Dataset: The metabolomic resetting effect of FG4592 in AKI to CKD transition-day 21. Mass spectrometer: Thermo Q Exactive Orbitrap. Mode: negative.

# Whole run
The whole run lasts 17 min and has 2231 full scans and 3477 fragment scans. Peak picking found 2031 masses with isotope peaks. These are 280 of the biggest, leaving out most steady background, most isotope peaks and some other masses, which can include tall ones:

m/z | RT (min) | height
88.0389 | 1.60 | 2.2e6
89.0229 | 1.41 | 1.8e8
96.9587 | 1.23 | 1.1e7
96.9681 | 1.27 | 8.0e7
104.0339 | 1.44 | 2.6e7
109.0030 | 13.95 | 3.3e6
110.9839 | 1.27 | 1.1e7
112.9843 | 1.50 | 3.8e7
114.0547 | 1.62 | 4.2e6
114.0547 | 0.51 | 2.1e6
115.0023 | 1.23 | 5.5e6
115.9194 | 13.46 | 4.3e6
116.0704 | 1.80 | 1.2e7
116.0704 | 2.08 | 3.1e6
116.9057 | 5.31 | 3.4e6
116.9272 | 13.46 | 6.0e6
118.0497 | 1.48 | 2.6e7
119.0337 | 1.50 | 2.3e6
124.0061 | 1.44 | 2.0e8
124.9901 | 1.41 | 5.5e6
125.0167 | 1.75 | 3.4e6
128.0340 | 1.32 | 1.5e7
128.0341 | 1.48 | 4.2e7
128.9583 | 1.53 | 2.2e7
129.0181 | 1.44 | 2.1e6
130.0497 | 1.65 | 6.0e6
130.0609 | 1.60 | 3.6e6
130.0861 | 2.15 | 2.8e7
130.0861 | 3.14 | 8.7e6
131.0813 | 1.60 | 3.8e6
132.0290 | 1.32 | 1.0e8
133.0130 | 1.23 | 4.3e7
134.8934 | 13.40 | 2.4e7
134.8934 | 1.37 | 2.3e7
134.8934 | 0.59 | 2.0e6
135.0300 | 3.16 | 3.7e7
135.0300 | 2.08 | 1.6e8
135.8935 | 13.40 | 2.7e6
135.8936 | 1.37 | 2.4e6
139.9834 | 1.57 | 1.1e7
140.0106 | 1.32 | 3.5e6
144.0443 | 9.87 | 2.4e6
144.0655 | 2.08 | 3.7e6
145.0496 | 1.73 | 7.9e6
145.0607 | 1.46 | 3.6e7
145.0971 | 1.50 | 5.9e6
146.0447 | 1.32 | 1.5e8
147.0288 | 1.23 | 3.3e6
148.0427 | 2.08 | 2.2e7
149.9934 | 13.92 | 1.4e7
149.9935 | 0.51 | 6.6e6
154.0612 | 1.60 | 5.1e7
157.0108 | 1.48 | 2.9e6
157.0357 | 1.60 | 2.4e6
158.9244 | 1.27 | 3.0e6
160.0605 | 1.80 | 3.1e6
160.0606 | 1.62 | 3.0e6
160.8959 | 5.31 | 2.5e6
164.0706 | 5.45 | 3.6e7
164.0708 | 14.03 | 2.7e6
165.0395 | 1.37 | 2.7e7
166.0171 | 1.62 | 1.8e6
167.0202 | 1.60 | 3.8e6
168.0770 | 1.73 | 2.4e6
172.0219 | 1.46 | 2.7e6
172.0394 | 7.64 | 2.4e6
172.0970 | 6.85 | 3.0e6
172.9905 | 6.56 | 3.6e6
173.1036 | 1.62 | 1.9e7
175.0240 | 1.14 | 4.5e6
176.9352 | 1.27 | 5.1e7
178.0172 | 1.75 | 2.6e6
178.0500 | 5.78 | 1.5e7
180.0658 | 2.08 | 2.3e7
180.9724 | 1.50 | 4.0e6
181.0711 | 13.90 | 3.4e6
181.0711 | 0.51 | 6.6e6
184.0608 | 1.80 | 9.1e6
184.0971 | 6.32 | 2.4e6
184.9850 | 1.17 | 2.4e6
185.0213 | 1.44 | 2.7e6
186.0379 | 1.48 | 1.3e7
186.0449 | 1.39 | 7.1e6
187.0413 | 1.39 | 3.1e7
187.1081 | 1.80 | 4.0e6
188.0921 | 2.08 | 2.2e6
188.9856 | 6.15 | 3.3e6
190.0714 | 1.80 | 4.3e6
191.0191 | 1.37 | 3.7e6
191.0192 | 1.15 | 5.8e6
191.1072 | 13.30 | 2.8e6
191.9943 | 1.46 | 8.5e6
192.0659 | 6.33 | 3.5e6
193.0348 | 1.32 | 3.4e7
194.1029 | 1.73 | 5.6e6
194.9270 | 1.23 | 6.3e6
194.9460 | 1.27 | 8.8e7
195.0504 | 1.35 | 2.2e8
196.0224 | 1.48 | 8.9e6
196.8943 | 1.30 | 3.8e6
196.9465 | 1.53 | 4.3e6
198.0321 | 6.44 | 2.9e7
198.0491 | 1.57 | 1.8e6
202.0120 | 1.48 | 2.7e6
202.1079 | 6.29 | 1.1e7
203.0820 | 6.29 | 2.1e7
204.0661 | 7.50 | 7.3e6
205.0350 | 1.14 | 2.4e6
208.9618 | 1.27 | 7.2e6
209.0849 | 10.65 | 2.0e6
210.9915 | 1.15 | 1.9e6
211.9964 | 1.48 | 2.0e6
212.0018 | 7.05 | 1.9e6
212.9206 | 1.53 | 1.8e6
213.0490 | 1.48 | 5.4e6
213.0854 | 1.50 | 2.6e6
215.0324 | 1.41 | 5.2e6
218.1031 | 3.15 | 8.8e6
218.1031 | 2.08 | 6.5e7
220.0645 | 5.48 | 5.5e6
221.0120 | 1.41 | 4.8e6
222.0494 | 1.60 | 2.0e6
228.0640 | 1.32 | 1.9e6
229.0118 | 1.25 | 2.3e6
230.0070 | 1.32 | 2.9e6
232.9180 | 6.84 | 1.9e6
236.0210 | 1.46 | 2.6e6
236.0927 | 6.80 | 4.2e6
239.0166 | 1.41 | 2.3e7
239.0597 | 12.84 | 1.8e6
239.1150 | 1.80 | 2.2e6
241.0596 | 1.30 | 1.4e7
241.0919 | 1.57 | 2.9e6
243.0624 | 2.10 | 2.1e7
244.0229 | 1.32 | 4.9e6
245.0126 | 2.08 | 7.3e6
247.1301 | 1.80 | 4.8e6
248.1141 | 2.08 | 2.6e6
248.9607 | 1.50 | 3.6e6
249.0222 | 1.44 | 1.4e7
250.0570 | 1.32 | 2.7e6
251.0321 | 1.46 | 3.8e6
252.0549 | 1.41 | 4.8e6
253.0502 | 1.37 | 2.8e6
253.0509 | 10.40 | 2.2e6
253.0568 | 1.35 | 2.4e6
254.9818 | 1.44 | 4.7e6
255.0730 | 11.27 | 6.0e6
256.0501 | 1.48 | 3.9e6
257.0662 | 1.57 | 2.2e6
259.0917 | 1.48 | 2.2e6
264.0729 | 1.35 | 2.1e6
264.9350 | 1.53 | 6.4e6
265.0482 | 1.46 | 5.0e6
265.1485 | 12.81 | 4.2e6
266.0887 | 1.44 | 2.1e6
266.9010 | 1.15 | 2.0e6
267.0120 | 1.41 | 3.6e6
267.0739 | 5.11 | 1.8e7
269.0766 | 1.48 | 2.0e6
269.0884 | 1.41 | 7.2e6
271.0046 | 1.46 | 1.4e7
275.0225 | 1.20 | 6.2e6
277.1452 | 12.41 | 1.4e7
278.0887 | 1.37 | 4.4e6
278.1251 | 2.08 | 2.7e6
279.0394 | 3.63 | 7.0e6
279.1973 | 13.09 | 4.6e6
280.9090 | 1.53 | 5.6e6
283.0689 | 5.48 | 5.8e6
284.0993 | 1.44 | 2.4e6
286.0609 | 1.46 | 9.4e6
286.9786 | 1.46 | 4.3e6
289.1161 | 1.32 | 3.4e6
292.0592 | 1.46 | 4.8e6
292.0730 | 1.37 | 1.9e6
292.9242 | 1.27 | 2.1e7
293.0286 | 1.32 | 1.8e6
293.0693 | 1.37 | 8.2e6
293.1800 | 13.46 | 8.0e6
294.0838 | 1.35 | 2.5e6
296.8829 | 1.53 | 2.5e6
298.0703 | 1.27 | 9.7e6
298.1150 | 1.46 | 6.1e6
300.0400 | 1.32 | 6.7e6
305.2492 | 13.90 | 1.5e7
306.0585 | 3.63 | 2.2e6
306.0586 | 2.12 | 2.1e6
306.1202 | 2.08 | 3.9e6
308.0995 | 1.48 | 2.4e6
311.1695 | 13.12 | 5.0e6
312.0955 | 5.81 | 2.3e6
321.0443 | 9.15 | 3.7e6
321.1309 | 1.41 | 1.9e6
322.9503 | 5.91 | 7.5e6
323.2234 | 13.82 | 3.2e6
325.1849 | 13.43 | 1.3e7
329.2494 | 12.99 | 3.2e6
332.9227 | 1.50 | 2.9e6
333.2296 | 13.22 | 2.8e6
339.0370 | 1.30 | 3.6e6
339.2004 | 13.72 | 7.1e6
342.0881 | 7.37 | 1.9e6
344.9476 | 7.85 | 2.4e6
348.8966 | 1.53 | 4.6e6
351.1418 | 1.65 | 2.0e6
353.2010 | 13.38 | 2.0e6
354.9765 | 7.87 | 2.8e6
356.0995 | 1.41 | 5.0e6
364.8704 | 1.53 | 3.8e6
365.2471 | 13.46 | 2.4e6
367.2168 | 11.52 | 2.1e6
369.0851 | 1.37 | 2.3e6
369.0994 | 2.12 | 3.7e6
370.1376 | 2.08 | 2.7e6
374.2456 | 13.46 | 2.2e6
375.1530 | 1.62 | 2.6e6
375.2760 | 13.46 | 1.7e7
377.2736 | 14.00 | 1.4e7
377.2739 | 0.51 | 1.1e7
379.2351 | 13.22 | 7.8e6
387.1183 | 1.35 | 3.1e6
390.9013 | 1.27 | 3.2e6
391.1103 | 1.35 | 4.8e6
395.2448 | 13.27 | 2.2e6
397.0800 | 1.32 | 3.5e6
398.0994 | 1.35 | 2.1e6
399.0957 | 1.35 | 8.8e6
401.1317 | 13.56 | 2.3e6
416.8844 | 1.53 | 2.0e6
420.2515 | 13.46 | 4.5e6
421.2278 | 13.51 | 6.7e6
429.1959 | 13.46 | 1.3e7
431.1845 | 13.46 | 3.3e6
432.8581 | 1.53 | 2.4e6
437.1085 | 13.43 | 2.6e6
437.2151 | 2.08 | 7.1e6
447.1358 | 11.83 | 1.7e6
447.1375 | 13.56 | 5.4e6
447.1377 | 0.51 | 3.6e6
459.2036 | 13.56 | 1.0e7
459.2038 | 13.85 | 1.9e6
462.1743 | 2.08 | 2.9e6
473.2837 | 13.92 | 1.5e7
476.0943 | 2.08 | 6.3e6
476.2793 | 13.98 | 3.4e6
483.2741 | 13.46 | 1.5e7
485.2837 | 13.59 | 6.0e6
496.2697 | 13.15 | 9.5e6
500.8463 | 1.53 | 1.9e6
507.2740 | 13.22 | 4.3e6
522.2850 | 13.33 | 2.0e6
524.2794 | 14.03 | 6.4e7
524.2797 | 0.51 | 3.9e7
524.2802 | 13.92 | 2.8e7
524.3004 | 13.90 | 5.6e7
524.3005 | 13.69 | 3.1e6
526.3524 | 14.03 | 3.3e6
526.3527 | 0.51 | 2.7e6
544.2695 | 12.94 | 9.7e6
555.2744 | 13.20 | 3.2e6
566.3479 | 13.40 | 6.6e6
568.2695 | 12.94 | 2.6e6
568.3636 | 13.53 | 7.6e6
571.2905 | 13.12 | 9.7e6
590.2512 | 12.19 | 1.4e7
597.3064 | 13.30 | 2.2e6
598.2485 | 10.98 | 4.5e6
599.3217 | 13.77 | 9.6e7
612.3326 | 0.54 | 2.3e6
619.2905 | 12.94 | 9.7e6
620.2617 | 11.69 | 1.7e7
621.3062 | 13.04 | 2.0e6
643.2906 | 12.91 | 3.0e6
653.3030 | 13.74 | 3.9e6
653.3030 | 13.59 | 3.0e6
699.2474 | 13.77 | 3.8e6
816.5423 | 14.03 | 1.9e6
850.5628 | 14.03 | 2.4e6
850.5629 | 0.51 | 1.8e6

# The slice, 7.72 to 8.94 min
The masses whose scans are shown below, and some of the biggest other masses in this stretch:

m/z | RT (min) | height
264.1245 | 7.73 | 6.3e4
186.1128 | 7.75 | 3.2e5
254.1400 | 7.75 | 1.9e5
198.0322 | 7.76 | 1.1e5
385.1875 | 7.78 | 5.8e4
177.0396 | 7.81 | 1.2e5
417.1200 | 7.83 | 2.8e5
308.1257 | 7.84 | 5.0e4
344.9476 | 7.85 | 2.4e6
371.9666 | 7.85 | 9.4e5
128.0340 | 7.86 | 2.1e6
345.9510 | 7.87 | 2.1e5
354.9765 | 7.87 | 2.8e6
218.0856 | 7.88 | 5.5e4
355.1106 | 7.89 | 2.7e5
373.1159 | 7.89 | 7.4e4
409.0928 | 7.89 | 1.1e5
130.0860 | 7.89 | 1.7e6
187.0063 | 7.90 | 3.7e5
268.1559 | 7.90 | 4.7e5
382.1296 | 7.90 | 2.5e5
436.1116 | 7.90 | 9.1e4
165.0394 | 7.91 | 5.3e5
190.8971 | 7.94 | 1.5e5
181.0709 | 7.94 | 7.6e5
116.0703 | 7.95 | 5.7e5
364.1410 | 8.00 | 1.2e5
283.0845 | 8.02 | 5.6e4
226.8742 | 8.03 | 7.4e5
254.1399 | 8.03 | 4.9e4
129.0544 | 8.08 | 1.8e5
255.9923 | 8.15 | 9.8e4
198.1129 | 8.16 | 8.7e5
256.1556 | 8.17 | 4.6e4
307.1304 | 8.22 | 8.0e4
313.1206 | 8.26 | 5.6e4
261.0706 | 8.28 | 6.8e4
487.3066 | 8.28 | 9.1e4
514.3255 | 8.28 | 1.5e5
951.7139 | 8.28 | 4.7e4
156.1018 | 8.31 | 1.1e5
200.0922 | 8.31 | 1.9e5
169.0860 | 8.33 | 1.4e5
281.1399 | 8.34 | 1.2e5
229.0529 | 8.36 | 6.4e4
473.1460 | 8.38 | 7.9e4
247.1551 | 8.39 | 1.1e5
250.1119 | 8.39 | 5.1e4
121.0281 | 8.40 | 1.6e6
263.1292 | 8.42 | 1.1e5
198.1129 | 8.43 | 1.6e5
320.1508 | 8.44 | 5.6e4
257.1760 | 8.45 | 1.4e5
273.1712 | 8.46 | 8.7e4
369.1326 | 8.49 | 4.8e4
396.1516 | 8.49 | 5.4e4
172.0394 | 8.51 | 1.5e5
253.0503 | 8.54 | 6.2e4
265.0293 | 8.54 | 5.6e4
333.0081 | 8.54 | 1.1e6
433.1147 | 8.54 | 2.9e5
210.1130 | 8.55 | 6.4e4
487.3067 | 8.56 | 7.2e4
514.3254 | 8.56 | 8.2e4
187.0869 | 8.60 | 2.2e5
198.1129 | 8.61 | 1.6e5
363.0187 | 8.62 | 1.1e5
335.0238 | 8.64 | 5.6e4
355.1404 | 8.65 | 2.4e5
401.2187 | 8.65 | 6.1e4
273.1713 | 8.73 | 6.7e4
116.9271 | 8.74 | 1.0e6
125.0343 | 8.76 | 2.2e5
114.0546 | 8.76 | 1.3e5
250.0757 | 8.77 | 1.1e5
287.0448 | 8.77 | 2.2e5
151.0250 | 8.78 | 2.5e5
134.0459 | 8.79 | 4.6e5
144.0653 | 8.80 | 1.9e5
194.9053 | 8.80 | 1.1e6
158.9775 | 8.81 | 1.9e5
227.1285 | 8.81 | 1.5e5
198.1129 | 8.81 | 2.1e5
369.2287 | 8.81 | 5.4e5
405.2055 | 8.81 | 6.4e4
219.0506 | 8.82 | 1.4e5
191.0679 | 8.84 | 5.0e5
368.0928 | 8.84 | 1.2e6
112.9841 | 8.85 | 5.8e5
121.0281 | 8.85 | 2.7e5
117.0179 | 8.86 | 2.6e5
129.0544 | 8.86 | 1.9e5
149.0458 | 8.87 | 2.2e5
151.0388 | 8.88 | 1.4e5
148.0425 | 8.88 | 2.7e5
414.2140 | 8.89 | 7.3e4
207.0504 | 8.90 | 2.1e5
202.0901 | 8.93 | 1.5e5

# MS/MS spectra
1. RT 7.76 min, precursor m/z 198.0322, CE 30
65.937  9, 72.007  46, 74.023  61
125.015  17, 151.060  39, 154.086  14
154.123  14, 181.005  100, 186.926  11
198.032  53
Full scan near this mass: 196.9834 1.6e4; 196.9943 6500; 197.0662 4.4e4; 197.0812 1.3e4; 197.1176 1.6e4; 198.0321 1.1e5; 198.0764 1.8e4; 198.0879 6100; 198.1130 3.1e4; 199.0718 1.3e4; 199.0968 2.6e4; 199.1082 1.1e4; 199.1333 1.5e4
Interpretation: Composition C9H9ClNO2-; not identified further. Likely class: Carboxylic acids and derivatives.
Peaks:
  198.032 C9H9ClNO2- (precursor)
  181.005 C9H6ClO2-
  125.015 C7H6Cl-
  74.023 C2H4NO2-
  72.007 C2H2NO2-

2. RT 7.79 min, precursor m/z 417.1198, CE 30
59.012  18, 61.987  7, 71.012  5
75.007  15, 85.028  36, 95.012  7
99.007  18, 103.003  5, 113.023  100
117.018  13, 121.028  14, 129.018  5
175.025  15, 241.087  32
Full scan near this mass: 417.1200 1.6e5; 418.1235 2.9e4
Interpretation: Ion C21H21O9-, likely [M-H]- of C21H22O9; structure open.
Peaks:
  241.087 C15H13O3-
  175.025 C6H7O6-
  129.018 C5H5O4-
  121.028 C7H5O2-
  117.018 C4H5O4-
  113.023 C5H5O3-
  103.003 C3H3O4-
  99.007 C4H3O3-
  95.012 C5H3O2-
  85.028 C4H5O2-
  75.007 C2H3O3-
  71.012 C3H3O2-
  59.012 C2H3O2-
Structure candidates for C21H22O9 [M-H]-, most likely first:
  Equol 4'-O-glucuronide, O=C(O)C1OC(Oc2ccc(C3COc4cc(O)ccc4C3)cc2)C(O)C(O)C1O (0.15)
  Equol 7-O-glucuronide, O=C(O)C1OC(Oc2ccc3c(c2)OCC(c2ccc(O)cc2)C3)C(O)C(O)C1O (0.13)
  none of these (0.72)

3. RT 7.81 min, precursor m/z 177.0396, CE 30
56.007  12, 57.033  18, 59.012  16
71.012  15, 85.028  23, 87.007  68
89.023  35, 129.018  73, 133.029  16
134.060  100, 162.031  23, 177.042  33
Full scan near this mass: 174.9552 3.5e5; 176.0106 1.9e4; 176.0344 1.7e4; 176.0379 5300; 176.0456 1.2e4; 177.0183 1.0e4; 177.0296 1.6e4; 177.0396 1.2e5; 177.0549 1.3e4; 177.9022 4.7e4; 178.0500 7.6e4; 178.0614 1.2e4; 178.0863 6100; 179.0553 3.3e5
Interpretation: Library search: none. Formula: undetermined. By mass alone: 89.023 C3H5O3-, 87.007 C3H3O3-, 71.012 C3H3O2-, 59.012 C2H3O2-, 57.033 C3H5O-. Often a marker: 89.023 (lactate); isomers are possible.

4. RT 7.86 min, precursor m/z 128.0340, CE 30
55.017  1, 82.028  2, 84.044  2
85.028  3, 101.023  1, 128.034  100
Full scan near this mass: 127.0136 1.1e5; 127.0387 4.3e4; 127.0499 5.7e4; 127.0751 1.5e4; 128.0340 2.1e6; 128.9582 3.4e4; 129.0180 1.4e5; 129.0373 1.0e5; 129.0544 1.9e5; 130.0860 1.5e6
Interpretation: Composition C5H6NO3-; not identified further.
Peaks:
  128.034 C5H6NO3- (precursor)
  101.023 C4H5O3-
  85.028 C4H5O2-
  84.044 C4H6NO-
  82.028 C4H4NO-
  55.017 C3H3O-

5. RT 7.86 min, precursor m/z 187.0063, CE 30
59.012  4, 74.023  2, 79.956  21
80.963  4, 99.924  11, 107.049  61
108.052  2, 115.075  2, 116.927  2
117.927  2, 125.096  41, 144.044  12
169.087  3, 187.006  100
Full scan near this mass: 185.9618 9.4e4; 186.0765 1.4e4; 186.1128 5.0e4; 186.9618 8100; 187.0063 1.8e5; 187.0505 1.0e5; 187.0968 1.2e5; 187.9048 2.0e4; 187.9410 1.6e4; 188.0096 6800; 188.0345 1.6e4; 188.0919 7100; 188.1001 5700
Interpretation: Ion C7H7O4S-, likely [M-H]- of C7H8O4S; structure open.
Peaks:
  187.006 C7H7O4S- (precursor)
  107.049 C7H7O-
  80.963 HO3S-
  59.012 C2H3O2-
Structure candidates for C7H8O4S [M-H]-, most likely first:
  o-cresol sulfate, Cc1ccccc1OS(=O)(=O)O (0.10)
  p-Cresol sulfate, Cc1ccc(OS(=O)(=O)O)cc1 (0.09)
  (3-methylphenyl) hydrogen sulfate, Cc1cccc(OS(=O)(=O)O)c1 (0.04)
  none of these (0.77)

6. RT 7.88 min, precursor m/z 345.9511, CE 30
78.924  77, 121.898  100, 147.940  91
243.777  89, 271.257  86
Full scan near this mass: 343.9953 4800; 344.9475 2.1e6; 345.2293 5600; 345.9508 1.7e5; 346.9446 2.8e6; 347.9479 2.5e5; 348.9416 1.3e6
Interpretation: Reads as inorganic or metal-containing ion.

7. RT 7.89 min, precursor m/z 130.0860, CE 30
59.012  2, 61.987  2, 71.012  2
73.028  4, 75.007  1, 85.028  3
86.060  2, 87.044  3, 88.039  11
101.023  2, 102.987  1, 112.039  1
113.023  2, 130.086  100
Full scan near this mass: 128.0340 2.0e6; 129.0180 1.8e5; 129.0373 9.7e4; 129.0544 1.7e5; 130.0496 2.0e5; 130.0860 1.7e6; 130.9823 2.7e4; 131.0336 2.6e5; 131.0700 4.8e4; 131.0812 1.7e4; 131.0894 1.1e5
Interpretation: Composition C6H12NO2-; not identified further. Likely class: Carboxylic acids and derivatives.
Peaks:
  130.086 C6H12NO2- (precursor)
  88.039 C3H6NO2-
  87.044 C4H7O2-
  86.060 C4H8NO-
  85.028 C4H5O2-
  73.028 C3H5O2-
  71.012 C3H3O2-
  59.012 C2H3O2-

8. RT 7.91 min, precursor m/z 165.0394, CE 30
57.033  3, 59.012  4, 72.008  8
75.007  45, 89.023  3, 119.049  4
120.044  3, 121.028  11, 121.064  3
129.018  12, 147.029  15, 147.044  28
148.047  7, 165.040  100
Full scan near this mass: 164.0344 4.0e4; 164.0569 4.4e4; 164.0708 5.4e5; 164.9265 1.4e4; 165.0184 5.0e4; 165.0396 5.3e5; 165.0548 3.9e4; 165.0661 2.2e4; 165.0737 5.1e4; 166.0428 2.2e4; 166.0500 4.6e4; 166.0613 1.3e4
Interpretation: Composition C5H9O6-; not identified further.
Peaks:
  165.040 C5H9O6- (precursor)
  147.029 C5H7O5-
  129.018 C5H5O4-
  89.023 C3H5O3-
  75.007 C2H3O3-
  59.012 C2H3O2-
  57.033 C3H5O-

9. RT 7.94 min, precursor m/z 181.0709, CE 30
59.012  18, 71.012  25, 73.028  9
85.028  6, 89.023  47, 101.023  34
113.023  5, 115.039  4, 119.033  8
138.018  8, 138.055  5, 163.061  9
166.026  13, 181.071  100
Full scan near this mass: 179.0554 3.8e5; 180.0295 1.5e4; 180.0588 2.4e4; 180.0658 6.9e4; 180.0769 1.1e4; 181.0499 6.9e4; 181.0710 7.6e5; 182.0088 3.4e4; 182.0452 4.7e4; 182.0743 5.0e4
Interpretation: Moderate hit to Mannitol, OCC(O)C(O)C(O)C(O)CO; C6H14O6 as [M-H]-. The formula is firmer than the structure.
Peaks:
  181.071 C6H13O6- (precursor)
  163.061 C6H11O5-
  119.033 C4H7O4-
  115.039 C5H7O3-
  113.023 C5H5O3-
  101.023 C4H5O3-
  89.023 C3H5O3-
  85.028 C4H5O2-
  73.028 C3H5O2-
  71.012 C3H3O2-
  59.012 C2H3O2-

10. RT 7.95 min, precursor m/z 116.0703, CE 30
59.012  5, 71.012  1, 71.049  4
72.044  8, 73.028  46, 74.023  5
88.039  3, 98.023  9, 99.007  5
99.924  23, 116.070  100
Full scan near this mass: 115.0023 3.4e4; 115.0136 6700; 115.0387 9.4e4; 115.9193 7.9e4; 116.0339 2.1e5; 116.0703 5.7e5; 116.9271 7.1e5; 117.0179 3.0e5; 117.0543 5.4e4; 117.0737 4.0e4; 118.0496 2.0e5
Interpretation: Ion C5H10NO2-, likely [M-H]- of C5H11NO2; structure open.
Peaks:
  116.070 C5H10NO2- (precursor)
  88.039 C3H6NO2-
  74.023 C2H4NO2-
  73.028 C3H5O2-
  72.044 C3H6NO-
  71.049 C4H7O-
  59.012 C2H3O2-

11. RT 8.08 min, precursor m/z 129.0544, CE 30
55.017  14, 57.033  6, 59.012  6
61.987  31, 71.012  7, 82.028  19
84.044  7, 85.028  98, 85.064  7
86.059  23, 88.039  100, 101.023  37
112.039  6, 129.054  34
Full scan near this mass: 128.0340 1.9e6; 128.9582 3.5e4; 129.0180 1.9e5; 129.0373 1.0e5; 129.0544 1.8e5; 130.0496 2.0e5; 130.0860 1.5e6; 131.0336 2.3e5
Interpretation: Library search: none. Formula: undetermined. Neutral losses: C2H4 to 101.023. By mass alone: 88.039 C3H6NO2-, 71.012 C3H3O2-, 59.012 C2H3O2-, 57.033 C3H5O-, 55.017 C3H3O-. The spectrum may be mixed.

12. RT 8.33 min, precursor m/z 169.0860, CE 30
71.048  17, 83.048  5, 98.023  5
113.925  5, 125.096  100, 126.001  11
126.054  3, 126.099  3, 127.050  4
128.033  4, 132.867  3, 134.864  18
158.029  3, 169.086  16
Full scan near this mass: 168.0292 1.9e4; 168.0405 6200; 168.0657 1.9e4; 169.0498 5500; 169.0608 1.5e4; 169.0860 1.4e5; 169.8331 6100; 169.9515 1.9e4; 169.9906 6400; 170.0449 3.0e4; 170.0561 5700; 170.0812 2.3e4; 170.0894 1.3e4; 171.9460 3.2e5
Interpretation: Composition C9H13O3-; not identified further. Another ion of the same compound would help confirm this.
Peaks:
  169.086 C9H13O3- (precursor)
  125.096 C8H13O-
  83.048 C5H7O-
  71.048 C4H7O-

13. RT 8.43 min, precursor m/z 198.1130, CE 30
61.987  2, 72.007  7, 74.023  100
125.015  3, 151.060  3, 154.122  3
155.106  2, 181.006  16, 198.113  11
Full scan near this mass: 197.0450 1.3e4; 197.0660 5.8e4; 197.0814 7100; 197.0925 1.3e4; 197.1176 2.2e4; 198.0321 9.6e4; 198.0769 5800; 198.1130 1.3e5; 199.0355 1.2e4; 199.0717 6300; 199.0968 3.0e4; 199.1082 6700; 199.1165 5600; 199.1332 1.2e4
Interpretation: Ion C10H16NO3-, likely [M-H]- of C10H17NO3; structure open.
Peaks:
  198.113 C10H16NO3- (precursor)
  74.023 C2H4NO2-
  72.007 C2H2NO2-

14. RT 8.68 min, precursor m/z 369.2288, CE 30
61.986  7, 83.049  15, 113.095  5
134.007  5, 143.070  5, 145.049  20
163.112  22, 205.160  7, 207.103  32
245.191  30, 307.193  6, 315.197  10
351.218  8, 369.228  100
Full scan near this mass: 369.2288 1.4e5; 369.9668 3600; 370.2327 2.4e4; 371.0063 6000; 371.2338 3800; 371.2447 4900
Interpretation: Composition C20H33O6-; not identified further.
Peaks:
  369.228 C20H33O6- (precursor)
  351.218 C20H31O5-
  315.197 C20H27O3-
  245.191 C17H25O-
  207.103 C12H15O3-
  205.160 C14H21O-
  163.112 C11H15O-
  145.049 C6H9O4-
  143.070 C7H11O3-
  113.095 C7H13O-
  83.049 C5H7O-

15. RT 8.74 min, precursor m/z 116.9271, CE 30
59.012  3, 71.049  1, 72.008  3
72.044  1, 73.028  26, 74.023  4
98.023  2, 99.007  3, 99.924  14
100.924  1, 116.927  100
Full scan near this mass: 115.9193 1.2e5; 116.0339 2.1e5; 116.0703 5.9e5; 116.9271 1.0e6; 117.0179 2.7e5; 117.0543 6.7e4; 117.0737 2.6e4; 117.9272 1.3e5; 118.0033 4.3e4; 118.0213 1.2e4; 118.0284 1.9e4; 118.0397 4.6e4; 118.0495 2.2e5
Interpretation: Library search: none. Formula: undetermined.

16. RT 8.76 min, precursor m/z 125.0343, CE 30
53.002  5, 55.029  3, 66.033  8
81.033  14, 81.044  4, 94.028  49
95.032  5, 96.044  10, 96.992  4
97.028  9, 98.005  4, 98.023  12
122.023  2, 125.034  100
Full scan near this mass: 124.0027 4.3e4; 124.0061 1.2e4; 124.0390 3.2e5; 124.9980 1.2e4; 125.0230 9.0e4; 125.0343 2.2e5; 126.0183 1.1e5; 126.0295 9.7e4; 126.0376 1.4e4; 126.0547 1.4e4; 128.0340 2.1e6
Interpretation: Ion C5H5N2O2-, likely [M-H]- of C5H6N2O2; structure open.

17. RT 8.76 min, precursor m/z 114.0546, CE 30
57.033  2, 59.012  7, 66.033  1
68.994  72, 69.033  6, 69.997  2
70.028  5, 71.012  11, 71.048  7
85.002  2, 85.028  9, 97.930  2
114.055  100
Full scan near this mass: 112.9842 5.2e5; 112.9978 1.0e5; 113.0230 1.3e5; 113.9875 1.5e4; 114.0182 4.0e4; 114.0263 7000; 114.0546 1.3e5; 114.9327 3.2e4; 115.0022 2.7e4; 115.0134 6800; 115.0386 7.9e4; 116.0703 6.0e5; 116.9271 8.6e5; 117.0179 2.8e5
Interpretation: Ion C5H8NO2-, likely [M-H]- of C5H9NO2; structure open.

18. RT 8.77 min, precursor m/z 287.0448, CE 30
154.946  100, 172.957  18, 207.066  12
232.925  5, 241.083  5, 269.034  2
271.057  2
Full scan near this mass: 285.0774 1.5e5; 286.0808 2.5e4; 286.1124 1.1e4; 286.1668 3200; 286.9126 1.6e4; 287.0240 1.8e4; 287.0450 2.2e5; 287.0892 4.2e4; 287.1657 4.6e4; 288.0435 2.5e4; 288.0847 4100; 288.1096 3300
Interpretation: Reads as inorganic or metal-containing ion.

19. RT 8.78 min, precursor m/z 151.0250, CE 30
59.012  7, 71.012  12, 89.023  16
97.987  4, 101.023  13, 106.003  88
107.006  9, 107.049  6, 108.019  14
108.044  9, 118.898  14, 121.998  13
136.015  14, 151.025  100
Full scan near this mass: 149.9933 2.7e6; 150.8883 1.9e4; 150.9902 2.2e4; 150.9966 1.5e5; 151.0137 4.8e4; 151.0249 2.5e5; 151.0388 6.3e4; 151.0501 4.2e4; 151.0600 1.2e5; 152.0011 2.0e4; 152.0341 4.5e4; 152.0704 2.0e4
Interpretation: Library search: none. Ranked ion formulas (unconfirmed): C5H3N4O2-, score 0.94. Under C5H3N4O2-: fragments: 121.998 C4N3O2-, 108.019 C4H2N3O-, 106.003 C4N3O-. Neutral losses: CH3NO to 106.003. The spectrum may be mixed.

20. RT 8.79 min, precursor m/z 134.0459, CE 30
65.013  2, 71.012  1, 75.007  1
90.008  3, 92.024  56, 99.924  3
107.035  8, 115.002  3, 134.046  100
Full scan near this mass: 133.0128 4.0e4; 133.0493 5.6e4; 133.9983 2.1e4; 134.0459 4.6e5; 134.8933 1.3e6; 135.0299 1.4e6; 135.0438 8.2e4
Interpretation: Tentative composition C5H4N5-. This spectrum alone may not be enough to confirm it.
Peaks:
  134.046 C5H4N5- (precursor)
  107.035 C4H3N4-
  92.024 C4H2N3-
  90.008 C4N3-
  65.013 C3HN2-

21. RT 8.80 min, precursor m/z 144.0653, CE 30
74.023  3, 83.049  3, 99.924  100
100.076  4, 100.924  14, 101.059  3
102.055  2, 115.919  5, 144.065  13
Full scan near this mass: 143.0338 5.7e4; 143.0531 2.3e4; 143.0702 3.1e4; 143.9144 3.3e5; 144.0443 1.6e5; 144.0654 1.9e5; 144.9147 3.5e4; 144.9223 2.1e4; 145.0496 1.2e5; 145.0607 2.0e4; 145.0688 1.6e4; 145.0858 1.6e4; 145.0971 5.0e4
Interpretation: Composition C6H10NO3-; not identified further. Some main peaks are unassigned, so the spectrum may be mixed. The spectrum may be mixed.

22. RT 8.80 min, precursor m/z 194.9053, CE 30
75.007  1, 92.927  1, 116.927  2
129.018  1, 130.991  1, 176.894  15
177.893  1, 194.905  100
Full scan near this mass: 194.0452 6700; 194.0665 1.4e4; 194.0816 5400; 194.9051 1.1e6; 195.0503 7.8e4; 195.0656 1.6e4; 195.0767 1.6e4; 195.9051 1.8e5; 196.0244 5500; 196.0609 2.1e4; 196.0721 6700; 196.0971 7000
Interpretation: Reads as inorganic or metal-containing ion.

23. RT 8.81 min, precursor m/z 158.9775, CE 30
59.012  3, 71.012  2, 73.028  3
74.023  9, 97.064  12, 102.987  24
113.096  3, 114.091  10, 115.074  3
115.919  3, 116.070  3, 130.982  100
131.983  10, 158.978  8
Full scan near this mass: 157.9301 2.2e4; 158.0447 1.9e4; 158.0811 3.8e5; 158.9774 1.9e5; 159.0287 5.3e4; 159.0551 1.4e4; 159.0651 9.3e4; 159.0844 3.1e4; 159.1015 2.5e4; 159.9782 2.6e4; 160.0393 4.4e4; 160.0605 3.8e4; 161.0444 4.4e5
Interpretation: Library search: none. Formula: undetermined. Neutral losses: CO to 130.982. The spectrum may be mixed.

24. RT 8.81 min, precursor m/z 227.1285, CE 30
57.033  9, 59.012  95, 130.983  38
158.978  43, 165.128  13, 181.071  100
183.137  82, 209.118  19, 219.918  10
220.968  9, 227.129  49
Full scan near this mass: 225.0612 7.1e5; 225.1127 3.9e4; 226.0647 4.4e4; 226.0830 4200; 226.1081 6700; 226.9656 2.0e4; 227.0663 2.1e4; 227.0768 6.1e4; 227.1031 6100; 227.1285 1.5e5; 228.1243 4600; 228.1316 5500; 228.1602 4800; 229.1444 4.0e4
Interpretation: Ion C12H19O4-, likely [M-H]- of C12H20O4; structure open.
Peaks:
  227.129 C12H19O4- (precursor)
  209.118 C12H17O3-
  183.137 C11H19O2-
  165.128 C11H17O-
  59.012 C2H3O2-
  57.033 C3H5O-

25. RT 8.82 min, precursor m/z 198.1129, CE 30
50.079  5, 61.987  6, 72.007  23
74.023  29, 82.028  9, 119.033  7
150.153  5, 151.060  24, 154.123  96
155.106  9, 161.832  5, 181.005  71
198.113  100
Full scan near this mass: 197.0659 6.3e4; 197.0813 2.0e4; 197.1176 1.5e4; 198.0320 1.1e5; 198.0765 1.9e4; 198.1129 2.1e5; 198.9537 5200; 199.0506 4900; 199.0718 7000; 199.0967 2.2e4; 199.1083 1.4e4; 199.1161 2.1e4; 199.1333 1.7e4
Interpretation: Tentative composition C10H16NO3-.
Peaks:
  198.113 C10H16NO3- (precursor)
  155.106 C9H15O2-
  154.123 C9H16NO-
  82.028 C4H4NO-
  74.023 C2H4NO2-
  72.007 C2H2NO2-
Structure candidates for C10H17NO3 [M-H]-, most likely first:
  CCCCCCC(=C=O)NCC(=O)O (in silico) (0.10)
  none of these (0.90)

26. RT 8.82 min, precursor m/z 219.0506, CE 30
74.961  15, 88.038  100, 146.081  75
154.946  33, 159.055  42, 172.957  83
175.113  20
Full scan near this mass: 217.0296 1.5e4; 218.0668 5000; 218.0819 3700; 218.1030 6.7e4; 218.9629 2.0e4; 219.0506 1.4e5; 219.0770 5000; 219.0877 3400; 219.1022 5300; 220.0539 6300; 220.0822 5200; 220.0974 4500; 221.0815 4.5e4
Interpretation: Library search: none. Formula: undetermined. By mass alone: 88.038 C3H6NO2-.

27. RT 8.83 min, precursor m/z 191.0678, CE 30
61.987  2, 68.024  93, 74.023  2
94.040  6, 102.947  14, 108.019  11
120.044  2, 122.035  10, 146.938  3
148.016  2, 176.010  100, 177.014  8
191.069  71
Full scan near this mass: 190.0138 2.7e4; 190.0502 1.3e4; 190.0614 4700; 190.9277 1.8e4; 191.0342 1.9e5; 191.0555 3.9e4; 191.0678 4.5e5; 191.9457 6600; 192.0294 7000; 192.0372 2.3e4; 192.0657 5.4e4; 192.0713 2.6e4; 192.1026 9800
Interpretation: Tentative composition C7H7N6O-.
Peaks:
  191.069 C7H7N6O- (precursor)
  122.035 C5H4N3O-
  108.019 C4H2N3O-
  94.040 C4H4N3-

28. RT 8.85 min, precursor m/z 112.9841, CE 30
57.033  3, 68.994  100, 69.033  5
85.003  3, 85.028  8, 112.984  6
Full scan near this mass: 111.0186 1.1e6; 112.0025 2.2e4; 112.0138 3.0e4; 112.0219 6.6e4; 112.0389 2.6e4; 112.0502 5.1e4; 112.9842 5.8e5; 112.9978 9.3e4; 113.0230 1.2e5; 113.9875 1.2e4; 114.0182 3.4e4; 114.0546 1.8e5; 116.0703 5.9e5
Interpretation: Likely Trifluoroacetic acid, O=C(O)C(F)(F)F (C2HF3O2, [M-H]-).
Peaks:
  112.984 C2F3O2- (precursor)
  68.994 CF3-
Structure candidates for C2HF3O2 [M-H]-, most likely first:
  Trifluoroacetic acid, O=C(O)C(F)(F)F (0.82)
  none of these (0.18)

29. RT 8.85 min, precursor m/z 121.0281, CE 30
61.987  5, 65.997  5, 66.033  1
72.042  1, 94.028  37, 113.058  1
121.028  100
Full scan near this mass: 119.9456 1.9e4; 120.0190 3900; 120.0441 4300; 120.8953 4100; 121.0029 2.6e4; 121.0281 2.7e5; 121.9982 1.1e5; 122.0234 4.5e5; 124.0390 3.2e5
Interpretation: Tentative composition C7H5O2-.

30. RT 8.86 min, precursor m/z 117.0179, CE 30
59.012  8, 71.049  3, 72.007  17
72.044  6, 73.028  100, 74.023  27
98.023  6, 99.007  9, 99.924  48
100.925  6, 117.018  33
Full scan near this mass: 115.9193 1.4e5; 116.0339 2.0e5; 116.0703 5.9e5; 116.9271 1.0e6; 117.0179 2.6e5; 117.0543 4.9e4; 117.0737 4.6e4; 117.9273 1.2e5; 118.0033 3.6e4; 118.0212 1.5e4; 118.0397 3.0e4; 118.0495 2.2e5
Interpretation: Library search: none. Formula: undetermined. Neutral losses: CO2 to 73.028. By mass alone: 73.028 C3H5O2-, 72.007 C2H2NO2-, 59.012 C2H3O2-. The spectrum may be mixed.

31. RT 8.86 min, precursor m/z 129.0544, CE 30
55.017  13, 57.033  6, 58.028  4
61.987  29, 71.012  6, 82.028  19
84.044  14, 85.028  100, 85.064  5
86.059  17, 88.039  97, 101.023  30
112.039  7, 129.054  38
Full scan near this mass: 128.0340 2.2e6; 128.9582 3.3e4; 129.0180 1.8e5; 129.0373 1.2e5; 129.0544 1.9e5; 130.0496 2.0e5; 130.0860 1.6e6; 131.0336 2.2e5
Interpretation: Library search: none. Formula: undetermined. By mass alone: 88.039 C3H6NO2-, 71.012 C3H3O2-, 57.033 C3H5O-, 55.017 C3H3O-. The spectrum may be mixed.

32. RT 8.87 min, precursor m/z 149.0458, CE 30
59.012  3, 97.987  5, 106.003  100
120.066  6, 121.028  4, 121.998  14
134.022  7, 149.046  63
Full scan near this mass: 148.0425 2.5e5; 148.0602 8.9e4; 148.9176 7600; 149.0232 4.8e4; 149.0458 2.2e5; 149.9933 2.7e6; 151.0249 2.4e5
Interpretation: Tentative composition C6H5N4O-.
Peaks:
  149.046 C6H5N4O- (precursor)
  106.003 C4N3O-

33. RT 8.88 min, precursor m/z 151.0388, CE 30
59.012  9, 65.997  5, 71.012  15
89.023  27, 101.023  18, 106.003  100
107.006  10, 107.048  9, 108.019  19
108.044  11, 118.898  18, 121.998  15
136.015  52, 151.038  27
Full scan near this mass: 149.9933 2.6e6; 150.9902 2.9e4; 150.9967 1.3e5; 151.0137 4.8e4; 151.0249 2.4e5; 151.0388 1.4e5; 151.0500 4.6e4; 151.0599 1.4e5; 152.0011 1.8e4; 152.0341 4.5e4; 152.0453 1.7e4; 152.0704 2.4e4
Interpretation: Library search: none. Formula: undetermined. By mass alone: 71.012 C3H3O2-, 59.012 C2H3O2-. The spectrum may be mixed.

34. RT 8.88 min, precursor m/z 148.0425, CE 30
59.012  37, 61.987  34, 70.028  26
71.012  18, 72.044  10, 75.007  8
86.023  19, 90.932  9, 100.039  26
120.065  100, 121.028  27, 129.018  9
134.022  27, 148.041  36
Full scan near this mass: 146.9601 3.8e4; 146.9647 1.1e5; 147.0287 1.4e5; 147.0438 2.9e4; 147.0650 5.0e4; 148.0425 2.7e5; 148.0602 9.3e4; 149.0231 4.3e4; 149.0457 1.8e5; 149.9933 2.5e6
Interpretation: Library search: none. Formula: undetermined. Neutral losses: CH4S to 100.039. By mass alone: 86.023 C3H4NO2-, 72.044 C3H6NO-, 71.012 C3H3O2-, 70.028 C3H4NO-, 59.012 C2H3O2-.

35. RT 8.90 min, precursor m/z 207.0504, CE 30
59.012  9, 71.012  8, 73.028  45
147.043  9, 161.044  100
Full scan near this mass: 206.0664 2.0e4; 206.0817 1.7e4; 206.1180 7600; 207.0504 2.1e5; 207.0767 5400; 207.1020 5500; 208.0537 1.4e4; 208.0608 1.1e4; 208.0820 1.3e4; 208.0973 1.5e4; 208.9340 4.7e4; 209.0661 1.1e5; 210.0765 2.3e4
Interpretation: Tentative composition C7H11O7-.
Peaks:
  161.044 C6H9O5-
  73.028 C3H5O2-
  71.012 C3H3O2-
  59.012 C2H3O2-

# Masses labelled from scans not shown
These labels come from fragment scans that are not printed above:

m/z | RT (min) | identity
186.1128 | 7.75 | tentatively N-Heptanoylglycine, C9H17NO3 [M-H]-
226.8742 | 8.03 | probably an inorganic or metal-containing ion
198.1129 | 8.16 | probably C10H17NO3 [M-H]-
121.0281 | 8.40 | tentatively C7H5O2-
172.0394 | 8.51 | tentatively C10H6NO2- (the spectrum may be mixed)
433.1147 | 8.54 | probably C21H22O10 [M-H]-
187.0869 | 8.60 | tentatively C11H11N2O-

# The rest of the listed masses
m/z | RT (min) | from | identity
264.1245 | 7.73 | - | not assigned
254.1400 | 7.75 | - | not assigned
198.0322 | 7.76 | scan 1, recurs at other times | C9H9ClNO2- (perhaps background, or a peak's tail)
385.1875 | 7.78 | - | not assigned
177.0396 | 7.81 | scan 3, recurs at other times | not assigned (perhaps background, or a peak's tail)
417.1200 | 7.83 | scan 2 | probably C21H22O9 [M-H]-
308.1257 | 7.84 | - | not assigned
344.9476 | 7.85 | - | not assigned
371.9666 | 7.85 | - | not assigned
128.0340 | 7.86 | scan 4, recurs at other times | C5H6NO3- (perhaps background, or a peak's tail)
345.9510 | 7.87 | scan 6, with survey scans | probably an isotope peak of 344.9476
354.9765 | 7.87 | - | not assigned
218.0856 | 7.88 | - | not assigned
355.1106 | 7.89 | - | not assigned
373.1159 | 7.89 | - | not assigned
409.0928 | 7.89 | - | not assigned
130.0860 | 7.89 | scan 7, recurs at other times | C6H12NO2- (perhaps background, or a peak's tail)
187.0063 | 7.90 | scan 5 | probably C7H8O4S [M-H]-
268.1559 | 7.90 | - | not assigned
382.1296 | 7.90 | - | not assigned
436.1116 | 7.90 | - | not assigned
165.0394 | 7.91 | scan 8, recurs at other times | C5H9O6- (perhaps background, or a peak's tail)
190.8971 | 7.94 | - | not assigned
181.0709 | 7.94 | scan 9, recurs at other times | tentatively Mannitol or an isomer, C6H14O6 [M-H]- (perhaps background, or a peak's tail)
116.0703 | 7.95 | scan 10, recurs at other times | probably C5H11NO2 [M-H]- (perhaps background, or a peak's tail)
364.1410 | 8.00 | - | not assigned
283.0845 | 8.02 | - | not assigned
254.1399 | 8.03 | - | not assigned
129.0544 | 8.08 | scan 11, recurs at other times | not assigned (perhaps background, or a peak's tail)
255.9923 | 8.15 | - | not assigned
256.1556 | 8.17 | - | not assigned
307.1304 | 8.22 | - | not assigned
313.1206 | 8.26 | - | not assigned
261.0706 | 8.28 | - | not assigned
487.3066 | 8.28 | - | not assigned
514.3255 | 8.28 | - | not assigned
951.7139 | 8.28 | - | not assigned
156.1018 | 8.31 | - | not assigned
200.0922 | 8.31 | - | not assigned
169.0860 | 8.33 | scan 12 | probably C9H13O3-
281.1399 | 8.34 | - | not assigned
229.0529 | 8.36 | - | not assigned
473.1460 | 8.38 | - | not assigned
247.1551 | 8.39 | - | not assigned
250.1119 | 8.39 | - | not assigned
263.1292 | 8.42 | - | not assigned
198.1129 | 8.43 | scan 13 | probably C10H17NO3 [M-H]-
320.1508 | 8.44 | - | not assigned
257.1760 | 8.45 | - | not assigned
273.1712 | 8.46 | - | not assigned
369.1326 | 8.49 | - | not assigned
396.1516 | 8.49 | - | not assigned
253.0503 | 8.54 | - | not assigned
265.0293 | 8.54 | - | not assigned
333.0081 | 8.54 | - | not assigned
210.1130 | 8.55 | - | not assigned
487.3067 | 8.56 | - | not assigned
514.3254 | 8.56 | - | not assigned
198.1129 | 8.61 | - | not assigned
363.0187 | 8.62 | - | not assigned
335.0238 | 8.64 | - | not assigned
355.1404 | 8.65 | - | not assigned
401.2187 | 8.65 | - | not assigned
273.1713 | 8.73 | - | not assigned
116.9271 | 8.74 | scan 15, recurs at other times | not assigned (perhaps background, or a peak's tail)
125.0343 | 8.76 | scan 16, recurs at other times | probably C5H6N2O2 [M-H]- (perhaps background, or a peak's tail)
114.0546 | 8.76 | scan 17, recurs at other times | probably C5H9NO2 [M-H]- (perhaps background, or a peak's tail)
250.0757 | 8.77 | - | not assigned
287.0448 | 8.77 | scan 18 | probably an inorganic or metal-containing ion
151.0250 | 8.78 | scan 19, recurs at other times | not assigned (perhaps background, or a peak's tail)
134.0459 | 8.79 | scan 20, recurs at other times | tentatively C5H4N5- (perhaps background, or a peak's tail)
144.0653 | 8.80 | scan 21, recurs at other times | probably C6H10NO3- (the spectrum may be mixed) (perhaps background, or a peak's tail)
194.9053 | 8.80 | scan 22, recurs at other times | probably an inorganic or metal-containing ion (perhaps background, or a peak's tail)
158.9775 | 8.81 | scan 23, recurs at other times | not assigned (perhaps background, or a peak's tail)
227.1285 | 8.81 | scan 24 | probably C12H20O4 [M-H]-
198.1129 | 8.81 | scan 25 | tentatively C10H16NO3-
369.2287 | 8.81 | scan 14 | C20H33O6-
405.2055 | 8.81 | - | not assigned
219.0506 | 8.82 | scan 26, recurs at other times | not assigned (perhaps background, or a peak's tail)
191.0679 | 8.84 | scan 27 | tentatively C7H7N6O-
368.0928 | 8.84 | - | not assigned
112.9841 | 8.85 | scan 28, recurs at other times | likely Trifluoroacetic acid, C2HF3O2 [M-H]-, usually a lab contaminant (perhaps background, or a peak's tail)
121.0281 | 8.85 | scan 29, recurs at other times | tentatively C7H5O2- (perhaps background, or a peak's tail)
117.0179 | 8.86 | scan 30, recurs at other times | not assigned (perhaps background, or a peak's tail)
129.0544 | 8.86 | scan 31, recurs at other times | not assigned (perhaps background, or a peak's tail)
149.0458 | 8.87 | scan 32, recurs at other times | tentatively C6H5N4O- (perhaps background, or a peak's tail)
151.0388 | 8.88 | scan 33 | not assigned
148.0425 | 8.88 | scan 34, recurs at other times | not assigned (perhaps background, or a peak's tail)
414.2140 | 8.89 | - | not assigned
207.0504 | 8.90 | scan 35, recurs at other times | tentatively C7H11O7- (perhaps background, or a peak's tail)
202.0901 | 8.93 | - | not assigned